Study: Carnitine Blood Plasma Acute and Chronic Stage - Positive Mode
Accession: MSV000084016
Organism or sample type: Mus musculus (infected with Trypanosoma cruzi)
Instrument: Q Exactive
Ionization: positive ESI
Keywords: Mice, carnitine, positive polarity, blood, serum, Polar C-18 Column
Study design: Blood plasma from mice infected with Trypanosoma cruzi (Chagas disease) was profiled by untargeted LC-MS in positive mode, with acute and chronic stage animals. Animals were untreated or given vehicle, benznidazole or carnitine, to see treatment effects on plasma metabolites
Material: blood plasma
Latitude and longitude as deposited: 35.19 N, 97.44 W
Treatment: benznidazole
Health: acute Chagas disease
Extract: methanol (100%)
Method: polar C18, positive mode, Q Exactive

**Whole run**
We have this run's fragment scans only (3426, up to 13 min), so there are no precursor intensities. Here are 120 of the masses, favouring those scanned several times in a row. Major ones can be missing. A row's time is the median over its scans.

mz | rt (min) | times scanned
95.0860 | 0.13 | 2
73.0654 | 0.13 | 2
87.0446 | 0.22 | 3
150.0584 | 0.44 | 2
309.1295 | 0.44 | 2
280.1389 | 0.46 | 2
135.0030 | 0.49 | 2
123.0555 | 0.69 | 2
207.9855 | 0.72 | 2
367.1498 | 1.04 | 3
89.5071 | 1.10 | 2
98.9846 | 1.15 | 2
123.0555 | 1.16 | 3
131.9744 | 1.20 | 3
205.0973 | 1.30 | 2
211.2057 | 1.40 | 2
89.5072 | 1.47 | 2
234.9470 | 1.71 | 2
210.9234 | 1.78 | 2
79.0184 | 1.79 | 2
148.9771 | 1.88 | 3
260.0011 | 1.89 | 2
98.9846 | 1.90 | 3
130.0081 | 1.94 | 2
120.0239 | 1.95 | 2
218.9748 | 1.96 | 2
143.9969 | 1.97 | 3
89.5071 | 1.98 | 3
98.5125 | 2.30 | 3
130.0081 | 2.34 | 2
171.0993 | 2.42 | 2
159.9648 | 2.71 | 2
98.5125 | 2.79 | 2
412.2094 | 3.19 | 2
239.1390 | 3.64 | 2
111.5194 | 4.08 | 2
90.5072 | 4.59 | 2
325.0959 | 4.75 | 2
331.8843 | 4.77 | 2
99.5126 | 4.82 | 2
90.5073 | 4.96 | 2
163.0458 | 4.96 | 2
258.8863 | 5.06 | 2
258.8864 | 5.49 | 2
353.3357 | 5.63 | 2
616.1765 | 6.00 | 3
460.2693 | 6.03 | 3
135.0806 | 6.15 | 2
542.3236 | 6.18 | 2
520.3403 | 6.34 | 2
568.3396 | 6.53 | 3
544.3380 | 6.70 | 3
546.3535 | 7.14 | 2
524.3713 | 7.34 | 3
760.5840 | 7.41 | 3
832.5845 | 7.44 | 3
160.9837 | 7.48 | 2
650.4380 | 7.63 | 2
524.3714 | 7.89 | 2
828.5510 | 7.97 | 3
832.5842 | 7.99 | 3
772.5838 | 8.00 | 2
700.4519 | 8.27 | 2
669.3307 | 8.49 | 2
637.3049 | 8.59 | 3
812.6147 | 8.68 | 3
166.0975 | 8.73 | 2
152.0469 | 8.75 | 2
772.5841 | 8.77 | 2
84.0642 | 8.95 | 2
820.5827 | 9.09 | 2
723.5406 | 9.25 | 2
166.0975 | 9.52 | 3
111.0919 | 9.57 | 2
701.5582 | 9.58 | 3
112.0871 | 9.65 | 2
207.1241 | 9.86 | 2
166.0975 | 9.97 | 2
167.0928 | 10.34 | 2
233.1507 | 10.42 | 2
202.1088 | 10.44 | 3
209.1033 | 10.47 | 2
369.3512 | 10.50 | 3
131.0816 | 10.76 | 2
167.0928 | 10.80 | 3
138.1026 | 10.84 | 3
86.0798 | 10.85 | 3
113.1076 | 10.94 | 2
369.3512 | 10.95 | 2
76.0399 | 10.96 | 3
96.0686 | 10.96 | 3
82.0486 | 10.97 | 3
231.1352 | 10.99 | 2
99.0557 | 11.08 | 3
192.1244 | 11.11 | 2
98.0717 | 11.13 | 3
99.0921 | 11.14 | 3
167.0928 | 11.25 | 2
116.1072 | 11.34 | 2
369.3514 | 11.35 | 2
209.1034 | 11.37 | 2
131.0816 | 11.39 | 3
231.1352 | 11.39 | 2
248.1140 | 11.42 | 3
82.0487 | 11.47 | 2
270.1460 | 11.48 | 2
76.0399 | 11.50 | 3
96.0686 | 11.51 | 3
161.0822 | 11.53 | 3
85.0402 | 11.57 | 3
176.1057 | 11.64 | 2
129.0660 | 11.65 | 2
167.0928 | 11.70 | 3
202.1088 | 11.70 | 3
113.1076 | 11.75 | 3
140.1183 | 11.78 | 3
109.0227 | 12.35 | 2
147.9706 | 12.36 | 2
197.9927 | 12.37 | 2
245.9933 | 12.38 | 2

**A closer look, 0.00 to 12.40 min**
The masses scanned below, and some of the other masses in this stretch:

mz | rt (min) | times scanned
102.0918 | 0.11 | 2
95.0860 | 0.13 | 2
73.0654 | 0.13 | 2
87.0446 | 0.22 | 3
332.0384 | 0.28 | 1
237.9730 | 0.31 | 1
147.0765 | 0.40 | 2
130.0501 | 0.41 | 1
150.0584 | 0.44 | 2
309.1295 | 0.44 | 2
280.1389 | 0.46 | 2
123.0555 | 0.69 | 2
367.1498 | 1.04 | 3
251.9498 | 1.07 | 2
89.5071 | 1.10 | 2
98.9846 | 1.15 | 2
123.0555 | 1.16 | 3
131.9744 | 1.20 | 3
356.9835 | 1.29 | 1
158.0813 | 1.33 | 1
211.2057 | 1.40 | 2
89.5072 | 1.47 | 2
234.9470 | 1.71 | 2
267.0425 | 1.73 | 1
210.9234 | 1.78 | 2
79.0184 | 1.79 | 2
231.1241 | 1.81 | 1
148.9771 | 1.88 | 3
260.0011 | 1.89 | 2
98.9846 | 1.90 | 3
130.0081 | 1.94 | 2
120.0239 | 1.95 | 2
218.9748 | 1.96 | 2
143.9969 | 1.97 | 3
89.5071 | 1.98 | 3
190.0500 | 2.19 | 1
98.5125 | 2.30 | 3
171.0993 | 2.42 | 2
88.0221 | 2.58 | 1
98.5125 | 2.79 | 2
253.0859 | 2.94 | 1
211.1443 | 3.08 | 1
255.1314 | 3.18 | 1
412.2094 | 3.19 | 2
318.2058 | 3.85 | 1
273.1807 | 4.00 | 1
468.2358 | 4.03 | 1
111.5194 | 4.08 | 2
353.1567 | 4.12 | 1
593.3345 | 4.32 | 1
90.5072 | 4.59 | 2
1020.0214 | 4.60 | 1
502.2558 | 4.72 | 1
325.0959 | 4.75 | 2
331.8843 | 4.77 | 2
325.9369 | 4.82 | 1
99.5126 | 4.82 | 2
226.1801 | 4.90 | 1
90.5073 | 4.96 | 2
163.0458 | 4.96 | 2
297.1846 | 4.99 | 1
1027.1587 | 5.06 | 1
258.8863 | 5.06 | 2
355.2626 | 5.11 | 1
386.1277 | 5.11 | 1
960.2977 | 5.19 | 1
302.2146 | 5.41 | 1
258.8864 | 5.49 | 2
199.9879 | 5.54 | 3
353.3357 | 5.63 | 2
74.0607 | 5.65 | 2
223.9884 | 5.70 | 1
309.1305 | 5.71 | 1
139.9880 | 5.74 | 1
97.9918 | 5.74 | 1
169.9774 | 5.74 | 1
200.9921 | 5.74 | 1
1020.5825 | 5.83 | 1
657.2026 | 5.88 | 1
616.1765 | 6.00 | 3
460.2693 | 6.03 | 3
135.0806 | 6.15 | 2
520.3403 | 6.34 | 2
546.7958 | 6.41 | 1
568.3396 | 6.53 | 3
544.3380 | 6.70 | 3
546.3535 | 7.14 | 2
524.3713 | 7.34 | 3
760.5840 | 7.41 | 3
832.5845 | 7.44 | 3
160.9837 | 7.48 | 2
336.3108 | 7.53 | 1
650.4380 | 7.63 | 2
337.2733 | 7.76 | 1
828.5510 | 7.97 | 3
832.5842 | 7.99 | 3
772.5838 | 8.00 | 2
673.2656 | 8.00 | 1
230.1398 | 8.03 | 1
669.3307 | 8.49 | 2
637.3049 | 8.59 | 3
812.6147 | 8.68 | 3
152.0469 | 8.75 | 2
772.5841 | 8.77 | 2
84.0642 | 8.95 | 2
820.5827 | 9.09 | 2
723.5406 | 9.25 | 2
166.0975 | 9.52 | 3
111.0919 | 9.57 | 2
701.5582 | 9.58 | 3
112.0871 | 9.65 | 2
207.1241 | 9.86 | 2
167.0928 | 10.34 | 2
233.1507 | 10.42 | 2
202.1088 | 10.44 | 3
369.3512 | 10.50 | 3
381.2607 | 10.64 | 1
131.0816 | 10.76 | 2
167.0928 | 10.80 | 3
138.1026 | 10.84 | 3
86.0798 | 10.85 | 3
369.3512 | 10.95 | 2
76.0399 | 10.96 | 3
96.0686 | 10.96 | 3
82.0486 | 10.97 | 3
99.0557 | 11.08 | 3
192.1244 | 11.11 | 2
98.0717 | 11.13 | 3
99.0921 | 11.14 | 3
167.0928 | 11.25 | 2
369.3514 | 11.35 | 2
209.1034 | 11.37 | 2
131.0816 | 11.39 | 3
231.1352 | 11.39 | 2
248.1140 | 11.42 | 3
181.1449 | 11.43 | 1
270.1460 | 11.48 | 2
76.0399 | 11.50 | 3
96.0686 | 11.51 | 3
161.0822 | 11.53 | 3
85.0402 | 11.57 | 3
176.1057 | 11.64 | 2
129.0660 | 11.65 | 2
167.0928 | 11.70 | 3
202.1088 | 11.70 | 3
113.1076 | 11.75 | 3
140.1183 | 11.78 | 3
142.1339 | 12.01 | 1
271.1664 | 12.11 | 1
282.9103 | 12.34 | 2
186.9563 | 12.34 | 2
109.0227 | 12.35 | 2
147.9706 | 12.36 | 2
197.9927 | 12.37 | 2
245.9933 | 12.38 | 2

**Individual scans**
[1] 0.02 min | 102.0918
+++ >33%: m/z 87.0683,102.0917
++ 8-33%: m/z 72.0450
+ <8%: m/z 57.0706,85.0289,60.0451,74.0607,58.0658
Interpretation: Ion formula C5H12NO+; adduct and structure open.
Assigned peaks: 102.0917 = C5H12NO+ precursor | 72.0450 = C3H6NO+ | 60.0451 = C2H6NO+ | 57.0706 = C4H9+

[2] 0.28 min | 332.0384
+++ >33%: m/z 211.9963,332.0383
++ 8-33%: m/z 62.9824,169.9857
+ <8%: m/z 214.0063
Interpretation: Formula candidates: C9H19NO6PS2+ 0.12. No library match.

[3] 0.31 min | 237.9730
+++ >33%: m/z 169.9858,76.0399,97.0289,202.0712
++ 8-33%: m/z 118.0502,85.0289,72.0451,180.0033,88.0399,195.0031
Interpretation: No confident formula. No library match.

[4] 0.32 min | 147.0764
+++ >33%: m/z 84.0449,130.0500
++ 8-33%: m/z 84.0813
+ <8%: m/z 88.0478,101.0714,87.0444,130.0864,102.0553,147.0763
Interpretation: Putatively Glutamine (C5H10N2O3, [M+H]+): N=C(O)CCC(N)C(=O)O. (Organic acids and derivatives > Carboxylic acids and derivatives).
Assigned peaks: 147.0763 = C5H11N2O3+ precursor | 130.0500 = C5H8NO3+ | 102.0553 = C4H8NO2+ | 101.0714 = C4H9N2O+ | 84.0449 = C4H6NO+

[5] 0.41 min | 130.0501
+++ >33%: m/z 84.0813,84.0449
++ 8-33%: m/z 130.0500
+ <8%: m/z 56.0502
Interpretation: Comes out with scan 4, and the two masses fit one molecule, C5H10N2O3, as [M+H]+ there and [M+H-NH3]+ here. So this ion is probably C5H8NO3+.

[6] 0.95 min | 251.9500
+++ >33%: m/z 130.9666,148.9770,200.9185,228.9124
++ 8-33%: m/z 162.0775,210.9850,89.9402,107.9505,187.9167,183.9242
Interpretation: Reads as inorganic or metal-containing ion.

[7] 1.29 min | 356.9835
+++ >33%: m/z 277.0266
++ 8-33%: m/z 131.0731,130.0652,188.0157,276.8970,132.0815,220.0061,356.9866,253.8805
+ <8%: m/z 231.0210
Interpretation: Probably not a sample metabolite as such: iron adduct ion, FeC11H13N2O6S+.

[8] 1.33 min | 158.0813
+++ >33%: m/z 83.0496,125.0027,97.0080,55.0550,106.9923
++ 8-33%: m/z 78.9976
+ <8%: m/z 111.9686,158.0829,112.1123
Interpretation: Best ion formula, uncertain: C7H12NO3+. The call may need more than this one scan. Much of the strong signal is not assigned to this ion.

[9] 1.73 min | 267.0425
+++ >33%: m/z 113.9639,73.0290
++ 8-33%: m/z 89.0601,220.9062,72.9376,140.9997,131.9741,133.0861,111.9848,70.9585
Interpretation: Reads as inorganic or metal-containing ion.

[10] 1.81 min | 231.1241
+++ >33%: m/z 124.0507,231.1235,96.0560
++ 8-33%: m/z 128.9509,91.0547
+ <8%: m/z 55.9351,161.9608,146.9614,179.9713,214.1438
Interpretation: C12H15N4O+; most likely C12H14N4O as [M+H]+. No structure assigned.
Assigned peaks: 231.1235 = C12H15N4O+ precursor | 124.0507 = C5H6N3O+ | 96.0560 = C4H6N3+ | 91.0547 = C7H7+
Possible structures for C12H14N4O [M+H]+ (probability): 0.15 2-(2-aminoimidazol-1-yl)-N-benzylacetamide, Nc1nccn1CC(=O)NCc1ccccc1 | 0.85 none of these

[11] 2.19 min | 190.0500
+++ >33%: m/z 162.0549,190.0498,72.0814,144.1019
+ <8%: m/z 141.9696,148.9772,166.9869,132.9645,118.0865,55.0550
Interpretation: C10H8NO3+; most likely C10H7NO3 as [M+H]+. No structure assigned. A better scan would help confirm this.
Assigned peaks: 190.0498 = C10H8NO3+ precursor | 162.0549 = C9H8NO2+

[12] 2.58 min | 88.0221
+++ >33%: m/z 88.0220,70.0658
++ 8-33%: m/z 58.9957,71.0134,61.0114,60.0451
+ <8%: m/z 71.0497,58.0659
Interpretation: Losses from the precursor: HCN to 61.0114. No confident formula. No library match.

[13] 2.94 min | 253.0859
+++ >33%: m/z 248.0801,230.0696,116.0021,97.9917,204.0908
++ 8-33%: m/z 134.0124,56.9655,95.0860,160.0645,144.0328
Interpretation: Probably not a sample metabolite as such: calcium adduct ion, CaC10H17N2O3+.

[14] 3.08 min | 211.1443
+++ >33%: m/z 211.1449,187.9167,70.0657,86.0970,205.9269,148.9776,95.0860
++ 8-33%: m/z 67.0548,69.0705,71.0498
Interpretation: Ion formula C11H19N2O2+; adduct and structure open.
Assigned peaks: 211.1449 = C11H19N2O2+ precursor | 95.0860 = C7H11+ | 86.0970 = C5H12N+ | 71.0498 = C4H7O+ | 70.0657 = C4H8N+ | 69.0705 = C5H9+ | 67.0548 = C5H7+

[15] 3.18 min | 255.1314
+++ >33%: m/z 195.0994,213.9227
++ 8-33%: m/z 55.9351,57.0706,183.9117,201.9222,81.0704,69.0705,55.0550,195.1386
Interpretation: Tentatively Mebutamate, CCC(C)C(C)(COC(N)=O)COC(N)=O (C10H20N2O4, [M+Na]+).
Assigned peaks: 195.0994 = C9H16NaO3+ | 81.0704 = C6H9+ | 69.0705 = C5H9+ | 57.0706 = C4H9+ | 55.0550 = C4H7+

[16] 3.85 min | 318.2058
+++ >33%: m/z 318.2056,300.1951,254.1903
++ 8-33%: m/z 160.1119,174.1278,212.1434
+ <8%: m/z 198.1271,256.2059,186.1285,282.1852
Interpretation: Ion formula C19H28NO3+; adduct and structure open.
Assigned peaks: 318.2056 = C19H28NO3+ precursor | 282.1852 = C19H24NO+ | 256.2059 = C18H26N+ | 254.1903 = C18H24N+ | 212.1434 = C15H18N+ | 186.1285 = C13H16N+ | 174.1278 = C12H16N+ | 160.1119 = C11H14N+

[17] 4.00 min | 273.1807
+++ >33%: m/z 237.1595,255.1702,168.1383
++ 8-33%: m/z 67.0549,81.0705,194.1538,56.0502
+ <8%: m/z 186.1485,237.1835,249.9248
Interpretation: Best ion formula, uncertain: C13H25N2O4+. The call may need more than this one scan.
Assigned peaks: 255.1702 = C13H23N2O3+ | 237.1595 = C13H21N2O2+ | 194.1538 = C12H20NO+ | 186.1485 = C10H20NO2+ | 168.1383 = C10H18NO+ | 81.0705 = C6H9+ | 67.0549 = C5H7+ | 56.0502 = C3H6N+
Possible structures for C13H24N2O4 [M+H]+ (probability): 0.39 N-octanoylglutamine, CCCCCCCC(=O)NC(CCC(N)=O)C(=O)O | 0.61 none of these

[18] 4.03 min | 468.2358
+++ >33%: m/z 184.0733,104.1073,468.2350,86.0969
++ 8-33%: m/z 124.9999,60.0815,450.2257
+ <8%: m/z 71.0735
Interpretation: Tentatively the lipid LPC 12:2;O2 (C20H38NO9P, [M+H]+).
Assigned peaks: 468.2350 = C20H39NO9P+ precursor | 450.2257 = C20H37NO8P+ | 184.0733 = C5H15NO4P+ | 124.9999 = C2H6O4P+ | 104.1073 = C5H14NO+ | 86.0969 = C5H12N+ | 60.0815 = C3H10N+

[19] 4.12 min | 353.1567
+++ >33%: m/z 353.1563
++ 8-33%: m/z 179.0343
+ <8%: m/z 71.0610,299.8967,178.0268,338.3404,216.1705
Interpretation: Best ion formula, uncertain: C16H26NaO7+.

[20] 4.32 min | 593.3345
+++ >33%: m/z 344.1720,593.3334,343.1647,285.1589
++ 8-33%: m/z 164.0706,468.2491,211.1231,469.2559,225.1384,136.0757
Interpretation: C33H45N4O6+; most likely C33H44N4O6 as [M+H]+. No structure assigned. Likely class: Tetrapyrroles and derivatives.
Assigned peaks: 593.3334 = C33H45N4O6+ precursor | 468.2491 = C26H34N3O5+ | 343.1647 = C19H23N2O4+ | 285.1589 = C14H23NO5+• | 225.1384 = C15H17N2+ | 211.1231 = C14H15N2+ | 164.0706 = C9H10NO2+ | 136.0757 = C8H10NO+
Possible structures for C33H44N4O6 [M+H]+ (probability): 0.17 CCC1=C(C)C(CC2=NC(=Cc3[nH]c(CC4NC(=O)C(C)C4CC)c(C)c3CCC(=O)O)C(CCC(=O)O)=C2C)NC1=O (in silico) | 0.83 none of these

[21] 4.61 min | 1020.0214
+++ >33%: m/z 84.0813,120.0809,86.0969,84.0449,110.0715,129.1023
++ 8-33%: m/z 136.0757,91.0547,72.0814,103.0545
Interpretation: By mass alone: 120.0809 C8H10N+, 110.0715 C5H8N3+, 103.0545 C8H7+, 91.0547 C7H7+, 86.0969 C5H12N+, 84.0813 C5H10N+, 84.0449 C4H6NO+, 72.0814 C4H10N+. No confident formula. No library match.

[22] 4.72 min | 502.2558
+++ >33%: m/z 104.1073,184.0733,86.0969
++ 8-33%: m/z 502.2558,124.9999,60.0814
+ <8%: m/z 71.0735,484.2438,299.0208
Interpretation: C24H41NO8P+; most likely C24H40NO8P as [M+H]+. No structure assigned. Likely class: Glycerophospholipids.
Assigned peaks: 502.2558 = C24H41NO8P+ precursor | 184.0733 = C5H15NO4P+ | 124.9999 = C2H6O4P+ | 104.1073 = C5H14NO+ | 86.0969 = C5H12N+ | 60.0814 = C3H10N+

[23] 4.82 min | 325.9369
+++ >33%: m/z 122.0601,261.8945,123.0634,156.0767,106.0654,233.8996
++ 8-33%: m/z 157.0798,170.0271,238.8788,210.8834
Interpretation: Reads as inorganic or metal-containing ion. A better scan would help confirm this.

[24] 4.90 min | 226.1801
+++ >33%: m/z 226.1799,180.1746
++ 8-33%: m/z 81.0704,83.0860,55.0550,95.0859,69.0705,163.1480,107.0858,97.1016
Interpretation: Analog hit: FA 13:1;O2 | [M+H-H2O]+ | delta -0.9840 | +HN -O. Ion formula C13H24NO2+. Most simply O replaced by NH (such as acid to amide), position undetermined. The scaffold is a hypothesis.
Assigned peaks: 226.1799 = C13H24NO2+ precursor | 180.1746 = C12H22N+ | 163.1480 = C12H19+ | 107.0858 = C8H11+ | 97.1016 = C7H13+ | 95.0859 = C7H11+ | 83.0860 = C6H11+ | 81.0704 = C6H9+ | 69.0705 = C5H9+ | 55.0550 = C4H7+

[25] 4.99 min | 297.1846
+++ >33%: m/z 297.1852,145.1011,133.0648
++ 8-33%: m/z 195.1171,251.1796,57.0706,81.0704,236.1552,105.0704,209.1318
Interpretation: Ion formula C20H25O2+; adduct and structure open.
Assigned peaks: 297.1852 = C20H25O2+ precursor | 251.1796 = C19H23+ | 195.1171 = C15H15+ | 145.1011 = C11H13+ | 133.0648 = C9H9O+ | 105.0704 = C8H9+ | 81.0704 = C6H9+ | 57.0706 = C4H9+

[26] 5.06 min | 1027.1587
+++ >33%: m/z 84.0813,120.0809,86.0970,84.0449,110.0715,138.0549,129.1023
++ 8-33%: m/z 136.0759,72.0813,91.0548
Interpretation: By mass alone: 120.0809 C8H10N+, 110.0715 C5H8N3+, 91.0548 C7H7+, 86.0970 C5H12N+, 84.0813 C5H10N+, 84.0449 C4H6NO+, 72.0813 C4H10N+. No confident formula. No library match.

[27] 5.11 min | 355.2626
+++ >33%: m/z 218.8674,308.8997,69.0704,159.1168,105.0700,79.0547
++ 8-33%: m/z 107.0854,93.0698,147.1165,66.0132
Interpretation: Best ion formula, uncertain: C24H35O2+. A better scan would help confirm this.
Assigned peaks: 159.1168 = C12H15+ | 147.1165 = C11H15+ | 107.0854 = C8H11+ | 105.0700 = C8H9+ | 93.0698 = C7H9+ | 79.0547 = C6H7+ | 69.0704 = C5H9+

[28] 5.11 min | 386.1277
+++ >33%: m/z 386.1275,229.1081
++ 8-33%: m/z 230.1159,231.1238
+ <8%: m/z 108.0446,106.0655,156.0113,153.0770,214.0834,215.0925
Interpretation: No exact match. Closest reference: Sulfapyrazole, Cc1cc(NS(=O)(=O)c2ccc(N)cc2)n(-c2ccccc2)n1 ([M+H]+ 329.1067), shifted by +57.0215 (+C2H3NO). Likely C18H19N5O3S, observed as [M+H]+. The formula is firmer than the structure.
Assigned peaks: 386.1275 = C18H20N5O3S+ precursor | 231.1238 = C12H15N4O+ | 230.1159 = C12H14N4O+• | 229.1081 = C12H13N4O+ | 215.0925 = C11H11N4O+ | 156.0113 = C6H6NO2S+ | 108.0446 = C6H6NO+ | 106.0655 = C7H8N+

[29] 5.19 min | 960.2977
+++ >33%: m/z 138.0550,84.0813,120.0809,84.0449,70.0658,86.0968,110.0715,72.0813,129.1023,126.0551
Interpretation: By mass alone: 126.0551 C6H8NO2+, 120.0809 C8H10N+, 110.0715 C5H8N3+, 86.0968 C5H12N+, 84.0813 C5H10N+, 84.0449 C4H6NO+, 72.0813 C4H10N+, 70.0658 C4H8N+. No confident formula. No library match.

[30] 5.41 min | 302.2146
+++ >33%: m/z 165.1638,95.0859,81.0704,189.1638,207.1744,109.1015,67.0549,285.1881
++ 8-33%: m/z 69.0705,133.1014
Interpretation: Best ion formula, uncertain: C16H32NO2S+.
Assigned peaks: 285.1881 = C16H29O2S+ | 207.1744 = C14H23O+ | 189.1638 = C14H21+ | 165.1638 = C12H21+ | 133.1014 = C10H13+ | 109.1015 = C8H13+ | 95.0859 = C7H11+ | 81.0704 = C6H9+ | 69.0705 = C5H9+ | 67.0549 = C5H7+

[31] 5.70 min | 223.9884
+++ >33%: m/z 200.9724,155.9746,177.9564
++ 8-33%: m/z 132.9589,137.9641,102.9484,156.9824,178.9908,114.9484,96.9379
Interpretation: Reads as inorganic or metal-containing ion.

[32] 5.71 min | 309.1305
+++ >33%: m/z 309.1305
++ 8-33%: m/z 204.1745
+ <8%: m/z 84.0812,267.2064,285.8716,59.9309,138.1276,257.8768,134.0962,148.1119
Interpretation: By mass alone: 148.1119 C10H14N+, 138.1276 C9H16N+, 134.0962 C9H12N+, 84.0812 C5H10N+. No confident formula. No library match.

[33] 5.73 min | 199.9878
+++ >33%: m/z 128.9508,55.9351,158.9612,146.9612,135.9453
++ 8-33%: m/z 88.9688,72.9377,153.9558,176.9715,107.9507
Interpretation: Reads as inorganic or metal-containing ion.

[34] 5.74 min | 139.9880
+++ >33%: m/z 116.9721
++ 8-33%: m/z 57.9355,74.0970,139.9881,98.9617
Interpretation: Reads as inorganic or metal-containing ion. A better scan would help confirm this.

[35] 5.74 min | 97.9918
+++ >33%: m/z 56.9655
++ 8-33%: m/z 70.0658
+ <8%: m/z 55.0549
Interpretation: Reads as inorganic or metal-containing ion.

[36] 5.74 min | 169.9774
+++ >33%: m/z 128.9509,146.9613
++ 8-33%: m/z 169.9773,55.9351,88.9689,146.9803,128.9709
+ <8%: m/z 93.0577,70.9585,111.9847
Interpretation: Reads as inorganic or metal-containing ion.

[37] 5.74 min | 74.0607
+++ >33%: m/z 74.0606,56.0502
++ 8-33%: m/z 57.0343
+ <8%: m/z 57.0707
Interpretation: Best ion formula, uncertain: C3H8NO+.
Assigned peaks: 74.0606 = C3H8NO+ precursor | 57.0343 = C3H5O+ | 56.0502 = C3H6N+
Possible structures for C3H7NO [M+H]+ (probability): 0.15 2-aminoprop-2-en-1-ol, C=C(N)CO | 0.11 N-Methylacetamide, CNC(C)=O | 0.09 Propanamide, CCC(N)=O | 0.08 3-aminoprop-2-en-1-ol, NC=CCO | 0.07 Aminoacetone, CC(=O)CN | 0.50 none of these

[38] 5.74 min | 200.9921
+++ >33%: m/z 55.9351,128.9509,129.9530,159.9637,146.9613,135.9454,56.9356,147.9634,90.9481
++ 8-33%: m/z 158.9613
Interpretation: Reads as inorganic or metal-containing ion.

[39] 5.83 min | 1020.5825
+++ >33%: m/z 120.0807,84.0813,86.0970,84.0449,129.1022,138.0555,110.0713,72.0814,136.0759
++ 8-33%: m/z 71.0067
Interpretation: By mass alone: 138.0555 C7H8NO2+, 136.0759 C8H10NO+, 120.0807 C8H10N+, 110.0713 C5H8N3+, 86.0970 C5H12N+, 84.0813 C5H10N+, 84.0449 C4H6NO+, 72.0814 C4H10N+. No confident formula. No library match.

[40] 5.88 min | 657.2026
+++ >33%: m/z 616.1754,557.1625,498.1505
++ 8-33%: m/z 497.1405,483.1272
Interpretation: Formula candidates: C42H29N2O6+ 0.15. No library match.

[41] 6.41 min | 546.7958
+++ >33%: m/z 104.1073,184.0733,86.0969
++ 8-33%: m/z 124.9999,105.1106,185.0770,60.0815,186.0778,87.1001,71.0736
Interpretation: By mass alone: 104.1073 C5H14NO+, 86.0969 C5H12N+, 60.0815 C3H10N+. No confident formula. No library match.

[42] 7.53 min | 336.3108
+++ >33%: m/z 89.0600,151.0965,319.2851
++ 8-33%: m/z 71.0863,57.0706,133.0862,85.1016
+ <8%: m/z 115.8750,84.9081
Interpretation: [M+NH4]+ of C18H38O4; probably Triethylene Glycol Monododecyl Ether, CCCCCCCCCCCCOCCOCCOCCO or a near isomer.
Assigned peaks: 319.2851 = C18H39O4+ | 151.0965 = C6H15O4+ | 85.1016 = C6H13+ | 71.0863 = C5H11+ | 57.0706 = C4H9+

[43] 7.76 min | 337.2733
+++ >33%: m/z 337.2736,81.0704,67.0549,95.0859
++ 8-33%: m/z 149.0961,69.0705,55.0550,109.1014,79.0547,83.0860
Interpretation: Tentatively the lipid MG 18:2 (C21H38O4, [M+H-H2O]+).
Assigned peaks: 337.2736 = C21H37O3+ precursor | 149.0961 = C10H13O+ | 109.1014 = C8H13+ | 95.0859 = C7H11+ | 83.0860 = C6H11+ | 81.0704 = C6H9+ | 79.0547 = C6H7+ | 69.0705 = C5H9+ | 67.0549 = C5H7+ | 55.0550 = C4H7+

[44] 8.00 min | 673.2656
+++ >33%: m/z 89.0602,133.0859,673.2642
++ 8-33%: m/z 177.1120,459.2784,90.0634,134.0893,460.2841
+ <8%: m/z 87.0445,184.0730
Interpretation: By mass alone: 89.0602 C4H9O2+, 87.0445 C4H7O2+. No confident formula. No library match.

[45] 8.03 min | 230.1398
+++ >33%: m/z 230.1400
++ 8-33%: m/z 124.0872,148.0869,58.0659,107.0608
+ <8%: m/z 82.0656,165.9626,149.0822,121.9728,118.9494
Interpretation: Best ion formula, uncertain: C12H16N5+.
Assigned peaks: 230.1400 = C12H16N5+ precursor | 149.0822 = C7H9N4+ | 148.0869 = C8H10N3+ | 124.0872 = C6H10N3+ | 107.0608 = C6H7N2+ | 82.0656 = C5H8N+ | 58.0659 = C3H8N+

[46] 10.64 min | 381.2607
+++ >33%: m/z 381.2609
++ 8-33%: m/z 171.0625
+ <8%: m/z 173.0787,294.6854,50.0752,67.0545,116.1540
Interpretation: By mass alone: 67.0545 C5H7+. Formula candidates: C20H38NaO5+ 0.09. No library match.

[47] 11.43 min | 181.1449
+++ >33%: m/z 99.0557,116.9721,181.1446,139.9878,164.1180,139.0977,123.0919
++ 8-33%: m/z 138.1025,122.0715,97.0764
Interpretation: Best ion formula, uncertain: C9H17N4+.
Assigned peaks: 181.1446 = C9H17N4+ precursor | 164.1180 = C9H14N3+ | 139.0977 = C6H11N4+ | 138.1025 = C7H12N3+ | 123.0919 = C7H11N2+ | 122.0715 = C6H8N3+ | 97.0764 = C5H9N2+

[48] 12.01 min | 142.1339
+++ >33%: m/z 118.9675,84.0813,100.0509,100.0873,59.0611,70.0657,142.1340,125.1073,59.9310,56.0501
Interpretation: Ion formula C7H16N3+; adduct and structure open.
Assigned peaks: 142.1340 = C7H16N3+ precursor | 125.1073 = C7H13N2+ | 100.0873 = C4H10N3+ | 84.0813 = C5H10N+ | 70.0657 = C4H8N+ | 59.0611 = C2H7N2+ | 56.0501 = C3H6N+

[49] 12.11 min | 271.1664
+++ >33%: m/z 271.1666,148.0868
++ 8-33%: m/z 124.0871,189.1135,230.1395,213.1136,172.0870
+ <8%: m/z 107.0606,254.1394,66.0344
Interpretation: Best ion formula, uncertain: C14H19N6+.
Assigned peaks: 271.1666 = C14H19N6+ precursor | 213.1136 = C12H13N4+ | 189.1135 = C10H13N4+ | 172.0870 = C10H10N3+ | 148.0868 = C8H10N3+ | 124.0871 = C6H10N3+ | 107.0606 = C6H7N2+ | 66.0344 = C4H4N+

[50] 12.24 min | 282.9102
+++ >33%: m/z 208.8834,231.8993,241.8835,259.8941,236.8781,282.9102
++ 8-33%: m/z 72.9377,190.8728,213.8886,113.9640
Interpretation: Reads as inorganic or metal-containing ion.

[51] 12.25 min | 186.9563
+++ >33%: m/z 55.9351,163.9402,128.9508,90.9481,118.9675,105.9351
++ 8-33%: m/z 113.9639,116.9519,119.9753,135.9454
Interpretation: Reads as inorganic or metal-containing ion.

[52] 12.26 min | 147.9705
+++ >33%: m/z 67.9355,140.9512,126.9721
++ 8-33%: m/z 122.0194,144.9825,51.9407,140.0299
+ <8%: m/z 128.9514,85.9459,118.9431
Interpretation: Reads as inorganic or metal-containing ion.

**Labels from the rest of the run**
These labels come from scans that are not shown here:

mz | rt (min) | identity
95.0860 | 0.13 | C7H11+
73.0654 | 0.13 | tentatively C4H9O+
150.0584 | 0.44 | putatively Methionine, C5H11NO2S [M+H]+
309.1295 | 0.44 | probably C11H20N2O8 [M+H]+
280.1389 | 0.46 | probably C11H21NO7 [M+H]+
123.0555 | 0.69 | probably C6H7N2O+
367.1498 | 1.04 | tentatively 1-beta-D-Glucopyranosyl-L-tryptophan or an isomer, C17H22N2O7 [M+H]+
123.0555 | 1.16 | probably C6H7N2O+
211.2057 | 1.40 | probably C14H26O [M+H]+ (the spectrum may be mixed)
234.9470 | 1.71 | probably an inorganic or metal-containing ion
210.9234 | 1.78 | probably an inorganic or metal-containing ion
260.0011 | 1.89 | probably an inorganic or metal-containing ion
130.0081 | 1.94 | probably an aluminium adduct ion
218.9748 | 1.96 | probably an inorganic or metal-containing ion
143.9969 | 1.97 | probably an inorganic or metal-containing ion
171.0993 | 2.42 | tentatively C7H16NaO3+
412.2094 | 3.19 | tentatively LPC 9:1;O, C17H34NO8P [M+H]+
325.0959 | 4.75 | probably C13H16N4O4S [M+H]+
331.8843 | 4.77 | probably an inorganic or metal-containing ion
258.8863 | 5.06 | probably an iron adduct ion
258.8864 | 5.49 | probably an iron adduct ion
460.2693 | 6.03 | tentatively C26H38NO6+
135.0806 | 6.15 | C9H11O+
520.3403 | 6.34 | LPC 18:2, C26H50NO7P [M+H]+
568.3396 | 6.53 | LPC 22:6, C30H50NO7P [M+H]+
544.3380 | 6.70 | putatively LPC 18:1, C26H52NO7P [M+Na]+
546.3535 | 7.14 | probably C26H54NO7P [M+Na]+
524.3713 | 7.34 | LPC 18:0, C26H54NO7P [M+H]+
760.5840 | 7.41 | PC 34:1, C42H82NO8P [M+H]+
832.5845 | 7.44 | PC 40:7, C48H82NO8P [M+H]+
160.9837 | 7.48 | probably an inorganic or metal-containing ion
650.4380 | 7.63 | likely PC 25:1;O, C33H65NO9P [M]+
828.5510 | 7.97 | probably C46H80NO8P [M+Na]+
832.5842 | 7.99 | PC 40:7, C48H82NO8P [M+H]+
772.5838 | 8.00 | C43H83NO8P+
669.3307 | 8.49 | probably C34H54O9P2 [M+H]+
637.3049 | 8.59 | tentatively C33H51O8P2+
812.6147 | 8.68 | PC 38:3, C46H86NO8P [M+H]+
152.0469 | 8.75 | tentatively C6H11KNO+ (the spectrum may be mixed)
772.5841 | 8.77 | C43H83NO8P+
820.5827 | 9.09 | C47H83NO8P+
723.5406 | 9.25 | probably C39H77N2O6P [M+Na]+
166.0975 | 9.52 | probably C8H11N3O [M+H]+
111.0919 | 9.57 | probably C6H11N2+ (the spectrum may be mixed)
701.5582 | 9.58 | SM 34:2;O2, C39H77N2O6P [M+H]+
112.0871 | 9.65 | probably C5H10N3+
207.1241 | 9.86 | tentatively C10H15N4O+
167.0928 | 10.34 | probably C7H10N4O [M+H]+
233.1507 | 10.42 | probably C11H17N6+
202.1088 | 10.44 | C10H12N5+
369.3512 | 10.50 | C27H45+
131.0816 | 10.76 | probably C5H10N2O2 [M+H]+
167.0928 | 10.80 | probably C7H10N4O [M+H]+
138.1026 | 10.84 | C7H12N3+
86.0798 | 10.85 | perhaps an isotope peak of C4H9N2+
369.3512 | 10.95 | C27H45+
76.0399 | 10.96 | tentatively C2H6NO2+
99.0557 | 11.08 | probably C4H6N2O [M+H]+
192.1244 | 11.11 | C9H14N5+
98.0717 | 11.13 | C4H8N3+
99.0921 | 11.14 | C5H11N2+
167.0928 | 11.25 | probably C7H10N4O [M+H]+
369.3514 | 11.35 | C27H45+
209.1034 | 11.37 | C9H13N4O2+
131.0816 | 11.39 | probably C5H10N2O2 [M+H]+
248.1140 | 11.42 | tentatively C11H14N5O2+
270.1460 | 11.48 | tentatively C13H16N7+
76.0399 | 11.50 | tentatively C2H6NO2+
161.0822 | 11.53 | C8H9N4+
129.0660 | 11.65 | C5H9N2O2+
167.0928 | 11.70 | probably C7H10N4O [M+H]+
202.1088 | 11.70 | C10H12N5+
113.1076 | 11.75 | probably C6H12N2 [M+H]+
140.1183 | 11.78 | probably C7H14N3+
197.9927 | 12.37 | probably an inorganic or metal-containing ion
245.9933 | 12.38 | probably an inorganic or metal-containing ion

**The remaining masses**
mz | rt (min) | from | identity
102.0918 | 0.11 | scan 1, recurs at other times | C5H12NO+ (perhaps background, or a peak's tail)
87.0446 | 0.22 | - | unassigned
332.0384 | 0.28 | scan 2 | unassigned
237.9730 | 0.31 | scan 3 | unassigned
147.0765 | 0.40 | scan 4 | putatively Glutamine, C5H10N2O3 [M+H]+
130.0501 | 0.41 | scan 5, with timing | probably [M+H-NH3]+ of the molecule that gives 147.0765 (putatively Glutamine)
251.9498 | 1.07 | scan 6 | probably an inorganic or metal-containing ion
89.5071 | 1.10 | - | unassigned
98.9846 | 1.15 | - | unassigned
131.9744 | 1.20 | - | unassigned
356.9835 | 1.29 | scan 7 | probably an iron adduct ion
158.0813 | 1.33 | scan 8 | tentatively C7H12NO3+ (the spectrum may be mixed)
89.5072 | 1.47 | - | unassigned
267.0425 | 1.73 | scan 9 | probably an inorganic or metal-containing ion
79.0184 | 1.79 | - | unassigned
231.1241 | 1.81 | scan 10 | probably C12H14N4O [M+H]+
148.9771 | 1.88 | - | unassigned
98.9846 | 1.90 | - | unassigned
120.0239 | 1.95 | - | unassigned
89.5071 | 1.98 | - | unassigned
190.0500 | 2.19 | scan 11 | probably C10H7NO3 [M+H]+
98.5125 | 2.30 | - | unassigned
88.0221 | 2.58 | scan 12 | unassigned
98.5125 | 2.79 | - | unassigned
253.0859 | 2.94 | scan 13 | probably a calcium adduct ion
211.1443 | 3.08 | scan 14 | C11H19N2O2+
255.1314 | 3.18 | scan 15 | tentatively Mebutamate, C10H20N2O4 [M+Na]+
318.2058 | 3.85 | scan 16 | C19H28NO3+
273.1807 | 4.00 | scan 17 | tentatively C13H25N2O4+
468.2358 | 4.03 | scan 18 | tentatively LPC 12:2;O2, C20H38NO9P [M+H]+
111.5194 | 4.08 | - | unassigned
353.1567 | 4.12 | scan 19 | tentatively C16H26NaO7+
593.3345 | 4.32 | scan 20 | probably C33H44N4O6 [M+H]+
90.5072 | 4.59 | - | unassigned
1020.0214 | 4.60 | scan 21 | unassigned
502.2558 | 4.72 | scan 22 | probably C24H40NO8P [M+H]+
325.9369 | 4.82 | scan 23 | probably an inorganic or metal-containing ion
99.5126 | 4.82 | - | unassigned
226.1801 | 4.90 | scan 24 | C13H24NO2+
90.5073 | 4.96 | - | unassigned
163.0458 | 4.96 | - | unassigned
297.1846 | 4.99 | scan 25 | C20H25O2+
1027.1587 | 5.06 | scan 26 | unassigned
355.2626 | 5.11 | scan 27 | tentatively C24H35O2+
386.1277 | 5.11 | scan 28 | probably C18H19N5O3S [M+H]+
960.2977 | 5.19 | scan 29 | unassigned
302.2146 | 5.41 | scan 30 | tentatively C16H32NO2S+
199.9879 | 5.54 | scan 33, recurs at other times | probably an inorganic or metal-containing ion (perhaps background, or a peak's tail)
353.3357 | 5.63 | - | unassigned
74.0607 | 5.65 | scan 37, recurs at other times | tentatively C3H8NO+ (perhaps background, or a peak's tail)
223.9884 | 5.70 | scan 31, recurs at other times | probably an inorganic or metal-containing ion (perhaps background, or a peak's tail)
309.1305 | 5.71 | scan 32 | unassigned
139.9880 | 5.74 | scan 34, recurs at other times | probably an inorganic or metal-containing ion (perhaps background, or a peak's tail)
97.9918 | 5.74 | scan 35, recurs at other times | probably an inorganic or metal-containing ion (perhaps background, or a peak's tail)
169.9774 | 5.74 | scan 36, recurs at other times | probably an inorganic or metal-containing ion (perhaps background, or a peak's tail)
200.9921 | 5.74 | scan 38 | probably an inorganic or metal-containing ion
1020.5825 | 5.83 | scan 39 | unassigned
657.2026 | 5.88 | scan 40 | unassigned
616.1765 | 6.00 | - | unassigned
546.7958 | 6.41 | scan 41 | unassigned
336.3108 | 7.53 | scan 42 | likely Triethylene Glycol Monododecyl Ether or an isomer, C18H38O4 [M+NH4]+, usually a lab contaminant
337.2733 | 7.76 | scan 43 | tentatively MG 18:2, C21H38O4 [M+H-H2O]+
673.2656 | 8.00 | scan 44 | unassigned
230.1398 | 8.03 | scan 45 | tentatively C12H16N5+
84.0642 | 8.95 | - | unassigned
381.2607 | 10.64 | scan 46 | unassigned
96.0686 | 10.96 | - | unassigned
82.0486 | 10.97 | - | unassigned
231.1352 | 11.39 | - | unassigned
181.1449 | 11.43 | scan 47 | tentatively C9H17N4+
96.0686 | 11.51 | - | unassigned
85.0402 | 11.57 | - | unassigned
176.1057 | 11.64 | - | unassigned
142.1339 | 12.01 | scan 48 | C7H16N3+
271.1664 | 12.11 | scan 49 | tentatively C14H19N6+
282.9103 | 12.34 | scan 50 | probably an inorganic or metal-containing ion
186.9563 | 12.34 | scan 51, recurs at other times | probably an inorganic or metal-containing ion (perhaps background, or a peak's tail)
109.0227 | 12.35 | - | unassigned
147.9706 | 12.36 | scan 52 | probably an inorganic or metal-containing ion

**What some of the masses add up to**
- At 0.40 min, 2 masses probably come from one molecule, putatively Glutamine (C5H10N2O3): 147.0765 [M+H]+ and 130.0501 [M+H-NH3]+.